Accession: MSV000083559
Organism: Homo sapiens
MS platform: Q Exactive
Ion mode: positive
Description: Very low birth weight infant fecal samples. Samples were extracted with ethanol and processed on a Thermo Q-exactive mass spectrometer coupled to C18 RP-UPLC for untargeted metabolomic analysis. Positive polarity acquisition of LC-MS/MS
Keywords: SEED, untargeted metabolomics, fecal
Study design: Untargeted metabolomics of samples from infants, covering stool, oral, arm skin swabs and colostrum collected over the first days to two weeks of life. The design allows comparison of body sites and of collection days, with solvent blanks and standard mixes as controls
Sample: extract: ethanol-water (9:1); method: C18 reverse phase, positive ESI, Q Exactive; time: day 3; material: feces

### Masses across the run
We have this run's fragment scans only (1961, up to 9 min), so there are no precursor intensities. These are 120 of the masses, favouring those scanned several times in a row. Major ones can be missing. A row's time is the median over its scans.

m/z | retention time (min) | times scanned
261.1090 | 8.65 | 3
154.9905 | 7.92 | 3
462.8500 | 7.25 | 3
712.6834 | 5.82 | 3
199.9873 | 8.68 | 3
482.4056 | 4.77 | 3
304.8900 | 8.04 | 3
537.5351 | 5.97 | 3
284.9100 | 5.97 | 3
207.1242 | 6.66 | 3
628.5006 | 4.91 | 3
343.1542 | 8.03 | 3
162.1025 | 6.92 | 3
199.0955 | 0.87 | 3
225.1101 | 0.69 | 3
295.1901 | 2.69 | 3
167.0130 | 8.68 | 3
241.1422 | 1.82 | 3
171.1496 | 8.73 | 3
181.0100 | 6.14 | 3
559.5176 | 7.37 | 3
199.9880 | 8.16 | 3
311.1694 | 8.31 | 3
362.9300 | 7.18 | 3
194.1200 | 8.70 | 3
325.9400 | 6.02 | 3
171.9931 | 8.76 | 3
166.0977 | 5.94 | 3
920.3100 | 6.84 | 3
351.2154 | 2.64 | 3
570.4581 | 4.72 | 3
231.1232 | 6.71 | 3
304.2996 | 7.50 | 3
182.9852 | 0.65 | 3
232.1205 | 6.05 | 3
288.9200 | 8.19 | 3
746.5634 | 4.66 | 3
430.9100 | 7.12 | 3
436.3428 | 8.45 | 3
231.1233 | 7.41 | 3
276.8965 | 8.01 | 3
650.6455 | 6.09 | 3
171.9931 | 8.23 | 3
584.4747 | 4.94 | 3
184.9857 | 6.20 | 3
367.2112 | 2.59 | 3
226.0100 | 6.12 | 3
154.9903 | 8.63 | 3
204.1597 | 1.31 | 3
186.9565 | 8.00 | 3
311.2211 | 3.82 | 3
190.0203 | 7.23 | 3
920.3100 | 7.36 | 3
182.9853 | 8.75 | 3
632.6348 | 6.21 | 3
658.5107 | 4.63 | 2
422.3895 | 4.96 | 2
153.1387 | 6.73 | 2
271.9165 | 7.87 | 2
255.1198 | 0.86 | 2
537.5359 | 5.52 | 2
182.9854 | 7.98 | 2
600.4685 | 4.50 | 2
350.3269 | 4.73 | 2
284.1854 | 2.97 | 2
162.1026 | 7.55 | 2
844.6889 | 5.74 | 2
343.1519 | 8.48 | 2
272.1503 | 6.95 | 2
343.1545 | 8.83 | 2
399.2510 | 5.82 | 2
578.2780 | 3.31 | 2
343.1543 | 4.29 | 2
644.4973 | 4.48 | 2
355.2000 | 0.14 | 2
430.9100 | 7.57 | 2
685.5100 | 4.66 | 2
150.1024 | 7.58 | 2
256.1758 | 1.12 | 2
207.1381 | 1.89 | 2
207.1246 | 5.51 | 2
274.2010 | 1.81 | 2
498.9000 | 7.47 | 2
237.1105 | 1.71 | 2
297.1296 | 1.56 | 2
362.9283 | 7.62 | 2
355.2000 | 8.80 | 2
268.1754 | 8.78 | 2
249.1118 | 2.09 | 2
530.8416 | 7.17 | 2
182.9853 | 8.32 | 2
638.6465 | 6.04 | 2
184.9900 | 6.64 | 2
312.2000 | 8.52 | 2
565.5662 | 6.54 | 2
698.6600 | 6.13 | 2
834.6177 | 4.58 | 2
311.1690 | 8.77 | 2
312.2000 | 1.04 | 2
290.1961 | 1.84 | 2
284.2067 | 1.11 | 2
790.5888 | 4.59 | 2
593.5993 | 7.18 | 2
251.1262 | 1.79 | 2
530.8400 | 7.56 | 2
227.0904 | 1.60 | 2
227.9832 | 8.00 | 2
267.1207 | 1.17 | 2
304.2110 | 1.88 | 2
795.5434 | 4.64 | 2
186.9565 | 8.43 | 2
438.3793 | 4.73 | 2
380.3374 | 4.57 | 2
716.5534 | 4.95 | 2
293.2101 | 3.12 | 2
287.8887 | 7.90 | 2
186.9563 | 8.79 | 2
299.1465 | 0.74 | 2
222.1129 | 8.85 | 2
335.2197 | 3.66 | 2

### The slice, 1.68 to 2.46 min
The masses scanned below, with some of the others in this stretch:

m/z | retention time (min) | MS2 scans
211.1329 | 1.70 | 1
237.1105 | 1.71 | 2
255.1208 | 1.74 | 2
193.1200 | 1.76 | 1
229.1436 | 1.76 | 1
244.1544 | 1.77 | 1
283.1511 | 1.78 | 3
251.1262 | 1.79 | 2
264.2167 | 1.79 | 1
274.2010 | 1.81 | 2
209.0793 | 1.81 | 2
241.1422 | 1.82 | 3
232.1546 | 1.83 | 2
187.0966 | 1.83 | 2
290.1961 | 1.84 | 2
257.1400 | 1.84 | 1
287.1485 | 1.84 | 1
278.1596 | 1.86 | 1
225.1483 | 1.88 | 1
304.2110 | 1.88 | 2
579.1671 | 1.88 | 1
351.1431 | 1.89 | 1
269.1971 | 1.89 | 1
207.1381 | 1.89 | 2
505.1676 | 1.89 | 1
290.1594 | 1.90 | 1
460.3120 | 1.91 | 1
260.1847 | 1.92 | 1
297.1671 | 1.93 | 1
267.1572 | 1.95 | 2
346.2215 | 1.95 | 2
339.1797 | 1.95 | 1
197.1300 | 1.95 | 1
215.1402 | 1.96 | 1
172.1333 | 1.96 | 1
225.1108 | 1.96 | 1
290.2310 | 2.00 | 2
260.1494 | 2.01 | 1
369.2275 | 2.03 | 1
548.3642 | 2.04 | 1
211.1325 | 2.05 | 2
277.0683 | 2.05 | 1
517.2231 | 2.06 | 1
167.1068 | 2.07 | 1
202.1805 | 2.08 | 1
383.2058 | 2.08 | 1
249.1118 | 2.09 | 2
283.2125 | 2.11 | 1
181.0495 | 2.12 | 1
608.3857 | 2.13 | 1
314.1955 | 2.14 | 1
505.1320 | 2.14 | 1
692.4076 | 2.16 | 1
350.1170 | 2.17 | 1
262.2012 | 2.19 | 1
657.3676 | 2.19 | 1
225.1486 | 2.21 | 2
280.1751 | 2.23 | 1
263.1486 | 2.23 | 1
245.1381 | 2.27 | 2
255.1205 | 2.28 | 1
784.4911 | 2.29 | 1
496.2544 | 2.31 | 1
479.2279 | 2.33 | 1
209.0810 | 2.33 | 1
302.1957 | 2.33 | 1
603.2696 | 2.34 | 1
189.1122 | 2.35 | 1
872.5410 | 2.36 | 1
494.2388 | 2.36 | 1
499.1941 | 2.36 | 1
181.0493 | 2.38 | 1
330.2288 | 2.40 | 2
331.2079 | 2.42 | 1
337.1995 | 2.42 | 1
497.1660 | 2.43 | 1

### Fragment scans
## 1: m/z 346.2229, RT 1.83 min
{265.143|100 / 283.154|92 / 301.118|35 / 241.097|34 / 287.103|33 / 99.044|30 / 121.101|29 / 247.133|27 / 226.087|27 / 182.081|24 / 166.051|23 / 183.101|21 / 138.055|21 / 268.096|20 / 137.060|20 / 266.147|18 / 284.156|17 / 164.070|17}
Tentative composition C17H32NO6+. This scan alone may not settle the call. (p = 0.78).
Annotated peaks: 283.154 = C15H23O5+; 265.143 = C15H21O4+; 247.133 = C15H19O3+; 183.101 = C10H15O3+; 182.081 = C9H12NO3+; 166.051 = C8H8NO3+; 164.070 = C9H10NO2+; 137.060 = C8H9O2+; 121.101 = C9H13+; 99.044 = C5H7O2+

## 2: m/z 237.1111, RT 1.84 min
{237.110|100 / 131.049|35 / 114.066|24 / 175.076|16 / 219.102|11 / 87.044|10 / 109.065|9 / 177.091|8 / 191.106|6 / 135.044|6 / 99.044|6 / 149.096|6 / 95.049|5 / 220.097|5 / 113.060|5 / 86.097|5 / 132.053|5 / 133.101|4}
Losses from the precursor: CH2O2 to 191.106, C2H4O2 to 177.091. Fragments with one fitting formula: 133.101 C10H13+, 87.044 C4H7O2+, 86.097 C5H12N+.

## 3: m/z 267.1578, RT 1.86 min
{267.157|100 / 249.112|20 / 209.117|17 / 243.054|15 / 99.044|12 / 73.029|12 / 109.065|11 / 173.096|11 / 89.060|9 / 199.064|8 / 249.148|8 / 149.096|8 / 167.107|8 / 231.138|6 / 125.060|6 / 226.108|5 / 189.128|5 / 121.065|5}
Losses from the precursor: H2O to 249.148. Fragments with one fitting formula: 89.060 C4H9O2+, 73.029 C3H5O2+.

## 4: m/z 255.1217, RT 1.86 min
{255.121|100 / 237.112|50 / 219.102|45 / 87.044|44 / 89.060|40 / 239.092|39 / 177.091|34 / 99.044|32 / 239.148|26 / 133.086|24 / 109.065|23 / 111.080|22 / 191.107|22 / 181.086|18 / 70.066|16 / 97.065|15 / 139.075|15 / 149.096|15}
Losses from the precursor: H2O to 237.112, 2 H2O to 219.102, CH2O2 + H2O to 191.107, C6H10O4 to 109.065. Fragments with one fitting formula: 89.060 C4H9O2+, 87.044 C4H7O2+, 70.066 C4H8N+.

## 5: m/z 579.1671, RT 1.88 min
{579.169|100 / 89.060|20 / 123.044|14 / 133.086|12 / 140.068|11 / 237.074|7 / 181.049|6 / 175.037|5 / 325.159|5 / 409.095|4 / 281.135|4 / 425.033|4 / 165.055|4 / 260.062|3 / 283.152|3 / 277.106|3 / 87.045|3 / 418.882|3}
Ion C25H32NaO14+, likely [M+Na]+ of C25H32O14; structure open. This scan alone may not settle the call. (p = 0.89).
Annotated peaks: 579.169 = precursor; 325.159 = C24H21O+; 281.135 = C13H22NaO5+; 237.074 = C10H14NaO5+; 181.049 = C9H9O4+; 175.037 = C8H8NaO3+; 165.055 = C9H9O3+; 133.086 = C6H13O3+; 123.044 = C7H7O2+; 89.060 = C4H9O2+; 87.045 = C4H7O2+

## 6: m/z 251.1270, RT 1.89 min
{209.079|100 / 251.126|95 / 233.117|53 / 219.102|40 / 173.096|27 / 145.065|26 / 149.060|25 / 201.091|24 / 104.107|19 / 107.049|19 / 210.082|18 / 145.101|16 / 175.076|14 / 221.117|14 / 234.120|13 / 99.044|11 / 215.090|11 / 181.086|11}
Ion C14H19O4+, likely [M+H]+ of C14H18O4; structure open. (p = 0.77).
Annotated peaks: 251.126 = precursor; 233.117 = C14H17O3+ (loss of H2O); 221.117 = C13H17O3+ (loss of CH2O); 219.102 = C13H15O3+ (loss of CH4O); 201.091 = C13H13O2+; 181.086 = C10H13O3+ (loss of C4H6O); 175.076 = C11H11O2+ (loss of C3H8O2); 173.096 = C12H13O+ (loss of C2H6O3); 149.060 = C9H9O2+; 145.101 = C11H13+; 145.065 = C10H9O+; 107.049 = C7H7O+; 99.044 = C5H7O2+

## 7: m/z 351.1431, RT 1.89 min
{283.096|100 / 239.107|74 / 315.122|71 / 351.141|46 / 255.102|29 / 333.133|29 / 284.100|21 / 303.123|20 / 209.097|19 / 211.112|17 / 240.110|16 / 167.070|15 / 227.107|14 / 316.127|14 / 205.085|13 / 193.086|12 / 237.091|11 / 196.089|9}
Candidate ion formulas, none certain: C17H20N4NaO3+, score 0.12. Losses from the precursor: H2O to 333.133, 2 H2O to 315.122, C6H10O4 to 205.085.

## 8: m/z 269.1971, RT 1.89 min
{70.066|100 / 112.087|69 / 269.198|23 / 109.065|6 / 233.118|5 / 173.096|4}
Tentative composition C13H25N4O2+. (p = 0.71).
Annotated peaks: 269.198 = precursor; 112.087 = C5H10N3+; 109.065 = C7H9O+; 70.066 = C4H8N+

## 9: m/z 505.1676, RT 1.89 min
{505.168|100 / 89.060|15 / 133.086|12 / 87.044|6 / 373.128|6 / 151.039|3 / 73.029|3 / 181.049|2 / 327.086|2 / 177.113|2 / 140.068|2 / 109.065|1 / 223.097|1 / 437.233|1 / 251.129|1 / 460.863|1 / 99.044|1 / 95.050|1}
Ion C23H30NaO11+, likely [M+Na]+ of C23H30O11; structure open. Another ion of the same compound would help confirm this. (p = 0.84).
Annotated peaks: 505.168 = precursor; 327.086 = C16H16NaO6+; 251.129 = C14H19O4+; 223.097 = C12H15O4+; 177.113 = C8H17O4+; 151.039 = C8H7O3+; 133.086 = C6H13O3+; 109.065 = C7H9O+; 99.044 = C5H7O2+; 95.050 = C6H7O+; 89.060 = C4H9O2+; 87.044 = C4H7O2+; 73.029 = C3H5O2+

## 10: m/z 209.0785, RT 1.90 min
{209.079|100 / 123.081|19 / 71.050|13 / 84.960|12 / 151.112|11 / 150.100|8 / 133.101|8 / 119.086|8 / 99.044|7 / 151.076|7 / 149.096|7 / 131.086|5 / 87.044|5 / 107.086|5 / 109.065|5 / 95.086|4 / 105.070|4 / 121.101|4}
Ion C9H14NaO4+, likely [M+Na]+ of C9H14O4; structure open. Another ion of the same compound would help confirm this. (p = 0.75).
Annotated peaks: 209.079 = precursor; 151.076 = C9H11O2+; 123.081 = C8H11O+ (loss of CH3NaO3); 109.065 = C7H9O+; 107.086 = C8H11+; 105.070 = C8H9+; 99.044 = C5H7O2+; 95.086 = C7H11+; 87.044 = C4H7O2+; 71.050 = C4H7O+

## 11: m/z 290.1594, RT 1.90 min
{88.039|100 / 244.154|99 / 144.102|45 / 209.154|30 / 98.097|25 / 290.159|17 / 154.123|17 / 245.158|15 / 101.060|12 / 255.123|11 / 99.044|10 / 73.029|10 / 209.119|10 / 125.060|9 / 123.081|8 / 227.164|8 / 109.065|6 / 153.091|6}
Ion C13H24NO6+, likely [M+H]+ of C13H23NO6; structure open. (p = 0.87). Class: Carboxylic acids and derivatives. This scan alone may not settle the call.
Annotated peaks: 290.159 = precursor; 255.123 = C13H19O5+ (loss of H2O + NH3); 244.154 = C12H22NO4+ (loss of CH2O2); 209.119 = C12H17O3+; 154.123 = C9H16NO+; 153.091 = C9H13O2+; 144.102 = C7H14NO2+; 125.060 = C7H9O2+; 123.081 = C8H11O+; 109.065 = C7H9O+; 101.060 = C5H9O2+; 99.044 = C5H7O2+; 98.097 = C6H12N+; 88.039 = C3H6NO2+; 73.029 = C3H5O2+

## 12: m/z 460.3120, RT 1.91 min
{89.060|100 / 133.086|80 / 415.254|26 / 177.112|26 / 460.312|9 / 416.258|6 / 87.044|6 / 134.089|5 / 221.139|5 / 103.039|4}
[M+NH4]+ of C20H42O10; best candidate, uncertain: PEG-10EO, CCOCCOCCOCCOCCOCCOCCOCCOCCOCCO. (p = 0.55). Class: Organooxygen compounds.
Structure candidates for C20H42O10 [M+NH4]+, most likely first: PEG-10EO, CCOCCOCCOCCOCCOCCOCCOCCOCCOCCO 0.55; something else 0.45
Annotated peaks: 460.312 = precursor; 415.254 = C18H39O10+ (loss of C2H7N); 221.139 = C10H21O5+; 177.112 = C8H17O4+; 133.086 = C6H13O3+; 103.039 = C4H7O3+; 89.060 = C4H9O2+; 87.044 = C4H7O2+

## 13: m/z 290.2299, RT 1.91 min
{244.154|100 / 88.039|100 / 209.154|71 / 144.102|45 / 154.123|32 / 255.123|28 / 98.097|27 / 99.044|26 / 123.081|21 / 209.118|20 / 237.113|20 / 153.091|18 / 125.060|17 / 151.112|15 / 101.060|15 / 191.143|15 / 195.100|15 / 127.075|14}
Fragments with one fitting formula: 88.039 C3H6NO2+.

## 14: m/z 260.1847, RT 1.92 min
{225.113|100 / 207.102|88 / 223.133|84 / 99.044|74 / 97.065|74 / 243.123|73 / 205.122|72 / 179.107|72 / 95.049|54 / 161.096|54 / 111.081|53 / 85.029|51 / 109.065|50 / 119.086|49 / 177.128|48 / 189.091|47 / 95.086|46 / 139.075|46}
Ion C13H26NO4+, likely [M+NH4]+ of C13H22O4; structure open. (p = 0.88).
Annotated peaks: 179.107 = C11H15O2+; 177.128 = C12H17O+; 161.096 = C11H13O+; 139.075 = C8H11O2+; 119.086 = C9H11+; 111.081 = C7H11O+; 109.065 = C7H9O+; 99.044 = C5H7O2+; 97.065 = C6H9O+; 95.086 = C7H11+; 95.049 = C6H7O+; 85.029 = C4H5O2+

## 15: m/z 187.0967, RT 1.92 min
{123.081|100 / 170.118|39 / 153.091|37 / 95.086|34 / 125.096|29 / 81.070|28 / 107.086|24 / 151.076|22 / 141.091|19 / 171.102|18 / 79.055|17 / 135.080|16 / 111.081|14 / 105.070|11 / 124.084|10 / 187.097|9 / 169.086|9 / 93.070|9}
Elutes with scan 10, and together they fit one molecule, C9H14O4, as [M+Na]+ there and [M+H]+ here. The ion is then C9H15O4+.
Annotated peaks: 187.097 = precursor; 169.086 = C9H13O3+ (loss of H2O); 151.076 = C9H11O2+ (loss of 2 H2O); 141.091 = C8H13O2+ (loss of CH2O2); 125.096 = C8H13O+ (loss of CH2O3); 123.081 = C8H11O+ (loss of CH2O2 + H2O); 111.081 = C7H11O+ (loss of C2H4O3); 107.086 = C8H11+ (loss of CH4O4); 105.070 = C8H9+; 95.086 = C7H11+ (loss of C2H4O4); 93.070 = C7H9+ (loss of C2H6O4); 81.070 = C6H9+; 79.055 = C6H7+

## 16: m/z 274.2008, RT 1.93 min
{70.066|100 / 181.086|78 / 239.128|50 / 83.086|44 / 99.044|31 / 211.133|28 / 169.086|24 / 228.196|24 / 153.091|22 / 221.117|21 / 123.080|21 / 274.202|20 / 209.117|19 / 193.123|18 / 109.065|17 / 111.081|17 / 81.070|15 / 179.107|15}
Tentative composition C14H28NO4+. (p = 0.81).
Annotated peaks: 274.202 = precursor; 228.196 = C13H26NO2+ (loss of CH2O2); 211.133 = C12H19O3+; 193.123 = C12H17O2+; 179.107 = C11H15O2+; 123.080 = C8H11O+; 111.081 = C7H11O+; 109.065 = C7H9O+; 99.044 = C5H7O2+; 83.086 = C6H11+; 81.070 = C6H9+

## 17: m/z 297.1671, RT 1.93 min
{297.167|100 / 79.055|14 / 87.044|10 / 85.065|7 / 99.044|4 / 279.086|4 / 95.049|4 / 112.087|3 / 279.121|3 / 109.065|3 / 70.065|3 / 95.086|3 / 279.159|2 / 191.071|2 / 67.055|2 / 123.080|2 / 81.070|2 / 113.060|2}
Fragments with one fitting formula: 95.086 C7H11+, 87.044 C4H7O2+, 81.070 C6H9+, 79.055 C6H7+, 70.065 C4H8N+, 67.055 C5H7+.

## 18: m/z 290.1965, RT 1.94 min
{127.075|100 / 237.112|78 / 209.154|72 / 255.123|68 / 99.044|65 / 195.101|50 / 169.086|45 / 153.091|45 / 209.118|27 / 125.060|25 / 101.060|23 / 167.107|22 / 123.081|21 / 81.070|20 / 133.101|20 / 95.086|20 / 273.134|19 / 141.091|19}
Ion C14H28NO5+, likely [M+NH4]+ of C14H24O5; structure open. (p = 0.81).
Annotated peaks: 209.154 = C13H21O2+; 209.118 = C12H17O3+; 195.101 = C11H15O3+; 153.091 = C9H13O2+; 141.091 = C8H13O2+; 133.101 = C10H13+; 127.075 = C7H11O2+; 125.060 = C7H9O2+; 123.081 = C8H11O+; 101.060 = C5H9O2+; 99.044 = C5H7O2+; 95.086 = C7H11+; 81.070 = C6H9+

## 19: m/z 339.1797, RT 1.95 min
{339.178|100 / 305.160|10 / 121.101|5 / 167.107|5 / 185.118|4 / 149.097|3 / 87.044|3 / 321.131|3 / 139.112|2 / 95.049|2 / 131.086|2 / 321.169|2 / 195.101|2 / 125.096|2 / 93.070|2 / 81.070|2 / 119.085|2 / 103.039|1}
Losses from the precursor: H2O to 321.169. Fragments with one fitting formula: 131.086 C10H11+, 121.101 C9H13+, 119.085 C9H11+, 103.039 C4H7O3+, 93.070 C7H9+, 87.044 C4H7O2+, 81.070 C6H9+.

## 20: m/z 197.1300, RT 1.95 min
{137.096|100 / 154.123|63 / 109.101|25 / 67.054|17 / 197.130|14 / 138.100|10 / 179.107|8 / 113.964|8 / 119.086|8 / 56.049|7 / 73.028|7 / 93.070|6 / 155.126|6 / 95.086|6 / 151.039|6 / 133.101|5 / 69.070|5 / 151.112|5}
Ion C10H17N2O2+, likely [M+H]+ of C10H16N2O2; structure open. This scan alone may not settle the call. (p = 0.71).
Annotated peaks: 197.130 = precursor; 154.123 = C9H16NO+ (loss of HNCO); 137.096 = C9H13O+ (loss of CH4N2O); 119.086 = C9H11+ (loss of CH6N2O2); 109.101 = C8H13+ (loss of C2H4N2O2); 95.086 = C7H11+; 93.070 = C7H9+; 73.028 = C3H5O2+; 69.070 = C5H9+; 67.054 = C5H7+; 56.049 = C3H6N+

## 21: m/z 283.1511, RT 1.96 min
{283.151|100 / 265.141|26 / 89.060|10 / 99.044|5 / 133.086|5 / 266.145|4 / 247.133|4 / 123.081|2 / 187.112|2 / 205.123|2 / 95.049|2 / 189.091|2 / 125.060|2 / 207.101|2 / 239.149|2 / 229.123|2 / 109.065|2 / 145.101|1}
Ion C13H24NaO5+, likely [M+Na]+ of C13H24O5; structure open. This scan alone may not settle the call. (p = 0.76).
Annotated peaks: 283.151 = precursor; 265.141 = C13H22NaO4+ (loss of H2O); 205.123 = C13H17O2+; 187.112 = C13H15O+; 145.101 = C11H13+; 133.086 = C6H13O3+; 125.060 = C7H9O2+; 123.081 = C8H11O+; 109.065 = C7H9O+; 99.044 = C5H7O2+; 95.049 = C6H7O+; 89.060 = C4H9O2+

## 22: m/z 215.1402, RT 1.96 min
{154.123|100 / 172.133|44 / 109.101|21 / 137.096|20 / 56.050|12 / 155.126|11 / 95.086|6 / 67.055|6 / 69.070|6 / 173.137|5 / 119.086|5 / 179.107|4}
[M+H]+ of C10H18N2O3, probably Dethiobiotin, CC1NC(=O)NC1CCCCCC(=O)O. (p = 0.78).
Structure candidates for C10H18N2O3 [M+H]+, most likely first: Dethiobiotin, CC1NC(=O)NC1CCCCCC(=O)O 0.78; something else 0.22
Annotated peaks: 172.133 = C9H18NO2+ (loss of HNCO); 154.123 = C9H16NO+ (loss of CH3NO2); 137.096 = C9H13O+ (loss of CH6N2O2); 119.086 = C9H11+; 109.101 = C8H13+; 95.086 = C7H11+; 69.070 = C5H9+; 67.055 = C5H7+; 56.050 = C3H6N+

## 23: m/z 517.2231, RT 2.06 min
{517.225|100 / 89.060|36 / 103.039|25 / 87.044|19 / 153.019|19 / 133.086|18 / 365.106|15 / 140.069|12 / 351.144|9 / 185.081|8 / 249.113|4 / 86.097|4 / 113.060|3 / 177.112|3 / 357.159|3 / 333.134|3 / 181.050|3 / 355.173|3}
Ion C22H38NaO12+, likely [M+Na]+ of C22H38O12; structure open. (p = 0.90).
Annotated peaks: 517.225 = precursor; 355.173 = C16H28NaO7+; 351.144 = C16H24NaO7+; 249.113 = C14H17O4+; 185.081 = C9H13O4+; 181.050 = C9H9O4+; 177.112 = C8H17O4+; 153.019 = C7H5O4+; 133.086 = C6H13O3+; 113.060 = C6H9O2+; 103.039 = C4H7O3+; 89.060 = C4H9O2+; 87.044 = C4H7O2+

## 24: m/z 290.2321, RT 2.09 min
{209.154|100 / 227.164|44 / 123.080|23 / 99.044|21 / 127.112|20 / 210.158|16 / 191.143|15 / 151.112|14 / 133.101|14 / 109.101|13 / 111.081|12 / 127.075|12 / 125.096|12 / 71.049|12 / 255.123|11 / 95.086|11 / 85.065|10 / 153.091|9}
Ion C15H32NO4+, likely [M+NH4]+ of C15H28O4; structure open. (p = 0.81).
Annotated peaks: 227.164 = C13H23O3+; 209.154 = C13H21O2+; 191.143 = C13H19O+; 153.091 = C9H13O2+; 151.112 = C10H15O+; 133.101 = C10H13+; 127.112 = C8H15O+; 127.075 = C7H11O2+; 125.096 = C8H13O+; 123.080 = C8H11O+; 111.081 = C7H11O+; 109.101 = C8H13+; 99.044 = C5H7O2+; 95.086 = C7H11+; 85.065 = C5H9O+; 71.049 = C4H7O+

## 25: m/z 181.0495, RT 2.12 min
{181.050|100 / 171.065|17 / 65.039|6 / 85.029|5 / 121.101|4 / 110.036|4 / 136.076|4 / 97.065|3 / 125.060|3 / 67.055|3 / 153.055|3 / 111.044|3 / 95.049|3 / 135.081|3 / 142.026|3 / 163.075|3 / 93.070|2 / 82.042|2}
Ion formula C9H9O4+; adduct and structure open. Possibly formed in the source. (p = 1.00).
Annotated peaks: 181.050 = precursor; 153.055 = C8H9O3+ (loss of CO); 142.026 = C6H6O4+•; 125.060 = C7H9O2+ (loss of C2O2); 111.044 = C6H7O2+ (loss of C3H2O2); 110.036 = C6H6O2+•; 97.065 = C6H9O+ (loss of C3O3); 95.049 = C6H7O+ (loss of C3H2O3); 93.070 = C7H9+ (loss of C2O4); 85.029 = C4H5O2+ (loss of C5H4O2); 67.055 = C5H7+; 65.039 = C5H5+

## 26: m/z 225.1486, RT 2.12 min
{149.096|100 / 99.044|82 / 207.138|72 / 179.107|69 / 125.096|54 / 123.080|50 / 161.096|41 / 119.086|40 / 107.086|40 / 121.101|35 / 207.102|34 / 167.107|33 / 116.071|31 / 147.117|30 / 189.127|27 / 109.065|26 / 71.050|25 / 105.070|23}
Ion C13H21O3+, likely [M+H]+ of C13H20O3; structure open. (p = 0.87).
Annotated peaks: 207.138 = C13H19O2+ (loss of H2O); 189.127 = C13H17O+ (loss of 2 H2O); 179.107 = C11H15O2+ (loss of C2H6O); 167.107 = C10H15O2+ (loss of C3H6O); 161.096 = C11H13O+; 149.096 = C10H13O+ (loss of C3H8O2); 147.117 = C11H15+ (loss of C2H6O3); 125.096 = C8H13O+; 123.080 = C8H11O+; 121.101 = C9H13+; 119.086 = C9H11+; 109.065 = C7H9O+; 107.086 = C8H11+; 105.070 = C8H9+; 99.044 = C5H7O2+; 71.050 = C4H7O+

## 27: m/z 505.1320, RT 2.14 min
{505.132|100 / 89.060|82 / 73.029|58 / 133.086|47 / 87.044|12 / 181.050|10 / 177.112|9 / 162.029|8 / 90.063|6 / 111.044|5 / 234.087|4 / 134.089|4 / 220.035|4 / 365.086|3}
Tentatively COc1cc(OC2OC(COC(=O)c3cc(OC)c(O)c(OC)c3)C(O)C(O)C2O)ccc1O or a related isomer (C22H26O12, [M+Na]+). (p = 0.51). Class: Tannins.
Structure candidates for C22H26O12 [M+Na]+, most likely first: COc1cc(OC2OC(COC(=O)c3cc(OC)c(O)c(OC)c3)C(O)C(O)C2O)ccc1O 0.07; 4-Hydroxy-2-methoxyphenol 1-O-(6-O-syringoyl)glucoside, COc1cc(O)ccc1OC1OC(COC(=O)c2cc(OC)c(O)c(OC)c2)C(O)C(O)C1O 0.05; something else 0.88
Annotated peaks: 505.132 = precursor; 181.050 = C9H9O4+; 177.112 = C8H17O4+; 162.029 = C7H7NaO3+•; 133.086 = C6H13O3+; 111.044 = C6H7O2+; 89.060 = C4H9O2+; 87.044 = C4H7O2+; 73.029 = C3H5O2+

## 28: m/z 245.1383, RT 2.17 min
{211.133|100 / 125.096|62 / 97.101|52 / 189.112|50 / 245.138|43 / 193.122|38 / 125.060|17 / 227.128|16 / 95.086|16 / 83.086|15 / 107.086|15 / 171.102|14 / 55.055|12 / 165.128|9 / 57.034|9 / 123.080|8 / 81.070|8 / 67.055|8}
Ion formula C12H21O5+; adduct and structure open. (p = 1.00).
Annotated peaks: 245.138 = precursor; 227.128 = C12H19O4+ (loss of H2O); 189.112 = C9H17O4+ (loss of C3H4O); 171.102 = C9H15O3+ (loss of C3H6O2); 165.128 = C11H17O+ (loss of CH4O4); 125.096 = C8H13O+; 125.060 = C7H9O2+; 123.080 = C8H11O+; 107.086 = C8H11+; 97.101 = C7H13+; 95.086 = C7H11+; 83.086 = C6H11+; 81.070 = C6H9+; 67.055 = C5H7+; 57.034 = C3H5O+; 55.055 = C4H7+

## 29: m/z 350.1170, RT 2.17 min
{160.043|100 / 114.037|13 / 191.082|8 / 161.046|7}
Ion C16H20N3O4S+, likely [M+H]+ of C16H19N3O4S; structure open. (p = 1.00).
Annotated peaks: 191.082 = C10H11N2O2+; 160.043 = C6H10NO2S+; 114.037 = C5H8NS+

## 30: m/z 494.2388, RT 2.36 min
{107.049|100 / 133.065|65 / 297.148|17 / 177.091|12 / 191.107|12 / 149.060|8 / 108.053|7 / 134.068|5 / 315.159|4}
Neutral formula C25H32O9 ([M+NH4]+); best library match 1,7-bis(4-hydroxyphenyl)-5-[(2R,3R,4S,5S,6R)-3,4,5-trihydroxy-6-(hydroxymethyl)oxan-2-yl]oxyheptan-3-one, SMILES O=C(CCc1ccc(O)cc1)CC(CCc1ccc(O)cc1)OC1OC(CO)C(O)C(O)C1O. Isomers are not excluded.
Annotated peaks: 315.159 = C19H23O4+; 297.148 = C19H21O3+; 191.107 = C12H15O2+; 177.091 = C11H13O2+; 149.060 = C9H9O2+; 133.065 = C9H9O+; 107.049 = C7H7O+

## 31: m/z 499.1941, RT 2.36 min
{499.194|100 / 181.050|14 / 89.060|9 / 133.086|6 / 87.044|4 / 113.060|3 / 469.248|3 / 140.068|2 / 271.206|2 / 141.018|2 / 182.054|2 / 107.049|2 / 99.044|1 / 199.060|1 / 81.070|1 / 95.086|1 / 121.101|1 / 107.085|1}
Appears at about the same time as scan 30, and the two masses fit one molecule, C25H32O9, as [M+NH4]+ there and [M+Na]+ here. So this ion is probably C25H32NaO9+.
Annotated peaks: 499.194 = precursor; 271.206 = C19H27O+; 199.060 = C9H11O5+; 181.050 = C9H9O4+; 141.018 = C6H5O4+; 133.086 = C6H13O3+; 121.101 = C9H13+; 113.060 = C6H9O2+; 107.085 = C8H11+; 107.049 = C7H7O+; 99.044 = C5H7O2+; 95.086 = C7H11+; 89.060 = C4H9O2+; 87.044 = C4H7O2+; 81.070 = C6H9+

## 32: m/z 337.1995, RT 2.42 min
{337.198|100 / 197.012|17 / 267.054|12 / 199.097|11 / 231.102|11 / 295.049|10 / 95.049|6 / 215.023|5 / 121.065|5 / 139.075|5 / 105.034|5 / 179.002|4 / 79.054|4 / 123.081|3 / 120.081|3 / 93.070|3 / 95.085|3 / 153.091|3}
Fragments with one fitting formula: 120.081 C8H10N+, 95.085 C7H11+, 93.070 C7H9+, 79.054 C6H7+.

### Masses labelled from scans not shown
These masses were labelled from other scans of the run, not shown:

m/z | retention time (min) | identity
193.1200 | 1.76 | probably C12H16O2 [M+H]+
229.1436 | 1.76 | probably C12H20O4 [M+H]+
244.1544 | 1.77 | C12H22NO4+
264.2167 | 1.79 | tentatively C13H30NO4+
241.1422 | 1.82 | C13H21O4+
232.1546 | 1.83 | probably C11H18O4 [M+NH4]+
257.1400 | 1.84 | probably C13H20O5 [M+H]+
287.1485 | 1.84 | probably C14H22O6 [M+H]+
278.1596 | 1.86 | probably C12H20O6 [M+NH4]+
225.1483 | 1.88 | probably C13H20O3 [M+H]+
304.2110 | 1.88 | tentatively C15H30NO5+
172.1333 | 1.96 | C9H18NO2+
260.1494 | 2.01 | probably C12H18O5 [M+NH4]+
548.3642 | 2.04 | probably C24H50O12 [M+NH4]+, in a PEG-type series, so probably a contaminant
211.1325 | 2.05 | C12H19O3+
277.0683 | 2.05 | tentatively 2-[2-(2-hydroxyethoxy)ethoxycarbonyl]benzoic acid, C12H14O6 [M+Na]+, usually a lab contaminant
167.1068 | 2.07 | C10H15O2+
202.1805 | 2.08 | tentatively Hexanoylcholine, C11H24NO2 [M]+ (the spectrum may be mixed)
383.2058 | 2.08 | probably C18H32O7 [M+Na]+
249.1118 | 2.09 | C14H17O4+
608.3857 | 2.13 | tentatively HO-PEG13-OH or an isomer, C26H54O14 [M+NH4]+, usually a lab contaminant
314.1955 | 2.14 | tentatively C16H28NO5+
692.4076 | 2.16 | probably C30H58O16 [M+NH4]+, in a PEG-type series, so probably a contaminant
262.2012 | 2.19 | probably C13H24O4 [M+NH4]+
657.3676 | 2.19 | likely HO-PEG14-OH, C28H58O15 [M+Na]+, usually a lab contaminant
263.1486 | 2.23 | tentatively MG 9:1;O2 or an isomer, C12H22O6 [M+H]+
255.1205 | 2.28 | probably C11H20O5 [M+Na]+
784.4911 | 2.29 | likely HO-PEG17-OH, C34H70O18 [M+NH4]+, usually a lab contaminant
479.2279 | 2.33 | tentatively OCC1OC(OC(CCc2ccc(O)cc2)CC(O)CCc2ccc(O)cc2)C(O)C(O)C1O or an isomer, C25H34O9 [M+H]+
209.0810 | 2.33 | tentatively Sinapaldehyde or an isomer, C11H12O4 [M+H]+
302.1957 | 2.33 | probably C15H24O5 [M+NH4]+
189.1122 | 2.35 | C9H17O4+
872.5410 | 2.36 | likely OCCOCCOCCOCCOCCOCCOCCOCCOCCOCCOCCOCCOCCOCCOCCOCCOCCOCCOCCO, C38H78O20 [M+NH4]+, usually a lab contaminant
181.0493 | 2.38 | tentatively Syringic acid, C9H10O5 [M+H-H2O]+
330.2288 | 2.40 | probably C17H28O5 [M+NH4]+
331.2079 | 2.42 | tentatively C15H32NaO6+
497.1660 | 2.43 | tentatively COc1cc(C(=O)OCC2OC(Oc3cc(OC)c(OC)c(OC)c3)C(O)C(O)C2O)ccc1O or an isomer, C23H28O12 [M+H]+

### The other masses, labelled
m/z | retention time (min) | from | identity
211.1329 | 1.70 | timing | probably [M+H-H2O]+ of the molecule that gives 229.1436 (C12H20O4)
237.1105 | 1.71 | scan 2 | no label
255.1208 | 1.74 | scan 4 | no label
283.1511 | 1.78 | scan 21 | probably C13H24O5 [M+Na]+
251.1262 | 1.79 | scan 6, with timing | probably C14H18O4 [M+H]+, though it may just be [M+Na]+ of the molecule that gives 229.1436 (C12H20O4)
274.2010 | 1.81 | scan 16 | tentatively C14H28NO4+
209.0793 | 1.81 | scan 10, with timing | probably [M+Na]+ of the molecule that gives 187.0966 (C9H14O4)
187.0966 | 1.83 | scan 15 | probably C9H14O4 [M+H]+
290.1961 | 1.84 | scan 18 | probably C14H24O5 [M+NH4]+
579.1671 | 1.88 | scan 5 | probably C25H32O14 [M+Na]+
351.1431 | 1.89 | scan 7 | no label
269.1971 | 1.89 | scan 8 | tentatively C13H25N4O2+
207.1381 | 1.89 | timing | probably [M+H-H2O]+ of the molecule that gives 225.1483 (C13H20O3)
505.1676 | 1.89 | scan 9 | probably C23H30O11 [M+Na]+
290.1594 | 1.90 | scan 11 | probably C13H23NO6 [M+H]+
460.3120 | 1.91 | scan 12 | tentatively PEG-10EO, C20H42O10 [M+NH4]+, usually a lab contaminant
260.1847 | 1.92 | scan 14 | probably C13H22O4 [M+NH4]+
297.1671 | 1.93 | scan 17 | no label
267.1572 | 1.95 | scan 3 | no label
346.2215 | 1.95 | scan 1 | tentatively C17H32NO6+
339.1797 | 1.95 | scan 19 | no label
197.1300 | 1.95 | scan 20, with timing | probably [M+H-H2O]+ of the molecule that gives 215.1402 (likely Dethiobiotin)
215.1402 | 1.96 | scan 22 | likely Dethiobiotin, C10H18N2O3 [M+H]+
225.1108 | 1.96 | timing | probably [M+H-H2O]+ of the molecule that gives 260.1494 (C12H18O5)
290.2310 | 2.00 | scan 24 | probably C15H28O4 [M+NH4]+
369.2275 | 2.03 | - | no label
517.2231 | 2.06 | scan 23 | probably C22H38O12 [M+Na]+
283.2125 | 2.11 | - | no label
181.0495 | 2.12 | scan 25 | C9H9O4+
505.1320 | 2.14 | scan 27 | tentatively COc1cc(OC2OC(COC(=O)c3cc(OC)c(O)c(OC)c3)C(O)C(O)C2O)ccc1O or an isomer, C22H26O12 [M+Na]+
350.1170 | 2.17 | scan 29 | probably C16H19N3O4S [M+H]+
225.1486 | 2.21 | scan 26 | probably C13H20O3 [M+H]+
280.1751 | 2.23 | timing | probably [M+NH4]+ of the molecule that gives 263.1486 (tentatively MG 9:1;O2 or an isomer)
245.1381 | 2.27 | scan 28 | C12H21O5+
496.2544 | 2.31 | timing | probably [M+NH4]+ of the molecule that gives 479.2279 (C25H34O9)
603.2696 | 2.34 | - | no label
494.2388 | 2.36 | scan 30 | putatively 1,7-bis(4-hydroxyphenyl)-5-[(2R,3R,4S,5S,6R)-3,4,5-trihydroxy-6-(hydroxymethyl)oxan-2-yl]oxyheptan-3-one or an isomer, C25H32O9 [M+NH4]+
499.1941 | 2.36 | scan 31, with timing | probably [M+Na]+ of the molecule that gives 494.2388 (C25H32O9)
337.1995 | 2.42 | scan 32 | no label

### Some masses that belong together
- At 1.76 min, 2 masses probably come from one molecule, C12H20O4: 229.1436 [M+H]+ and 211.1329 [M+H-H2O]+.
- At 1.83 min, 2 masses probably come from one molecule, C9H14O4: 187.0966 [M+H]+ and 209.0793 [M+Na]+.
- At 1.88 min, 2 masses probably come from one molecule, C13H20O3: 225.1483 [M+H]+ and 207.1381 [M+H-H2O]+.
- At 1.96 min, 2 masses probably come from one molecule, likely Dethiobiotin (C10H18N2O3): 215.1402 [M+H]+ and 197.1300 [M+H-H2O]+.
- At 2.01 min, 2 masses probably come from one molecule, C12H18O5: 260.1494 [M+NH4]+ and 225.1108 [M+H-H2O]+.
- At 2.23 min, 2 masses probably come from one molecule, tentatively MG 9:1;O2 or an isomer (C12H22O6): 263.1486 [M+H]+ and 280.1751 [M+NH4]+.
- At 2.33 min, 2 masses probably come from one molecule, tentatively OCC1OC(OC(CCc2ccc(O)cc2)CC(O)CCc2ccc(O)cc2)C(O)C(O)C1O or an isomer (C25H34O9): 479.2279 [M+H]+ and 496.2544 [M+NH4]+.
- At 2.36 min, 2 masses probably come from one molecule, putatively 1,7-bis(4-hydroxyphenyl)-5-[(2R,3R,4S,5S,6R)-3,4,5-trihydroxy-6-(hydroxymethyl)oxan-2-yl]oxyheptan-3-one or an isomer (C25H32O9): 494.2388 [M+NH4]+ and 499.1941 [M+Na]+.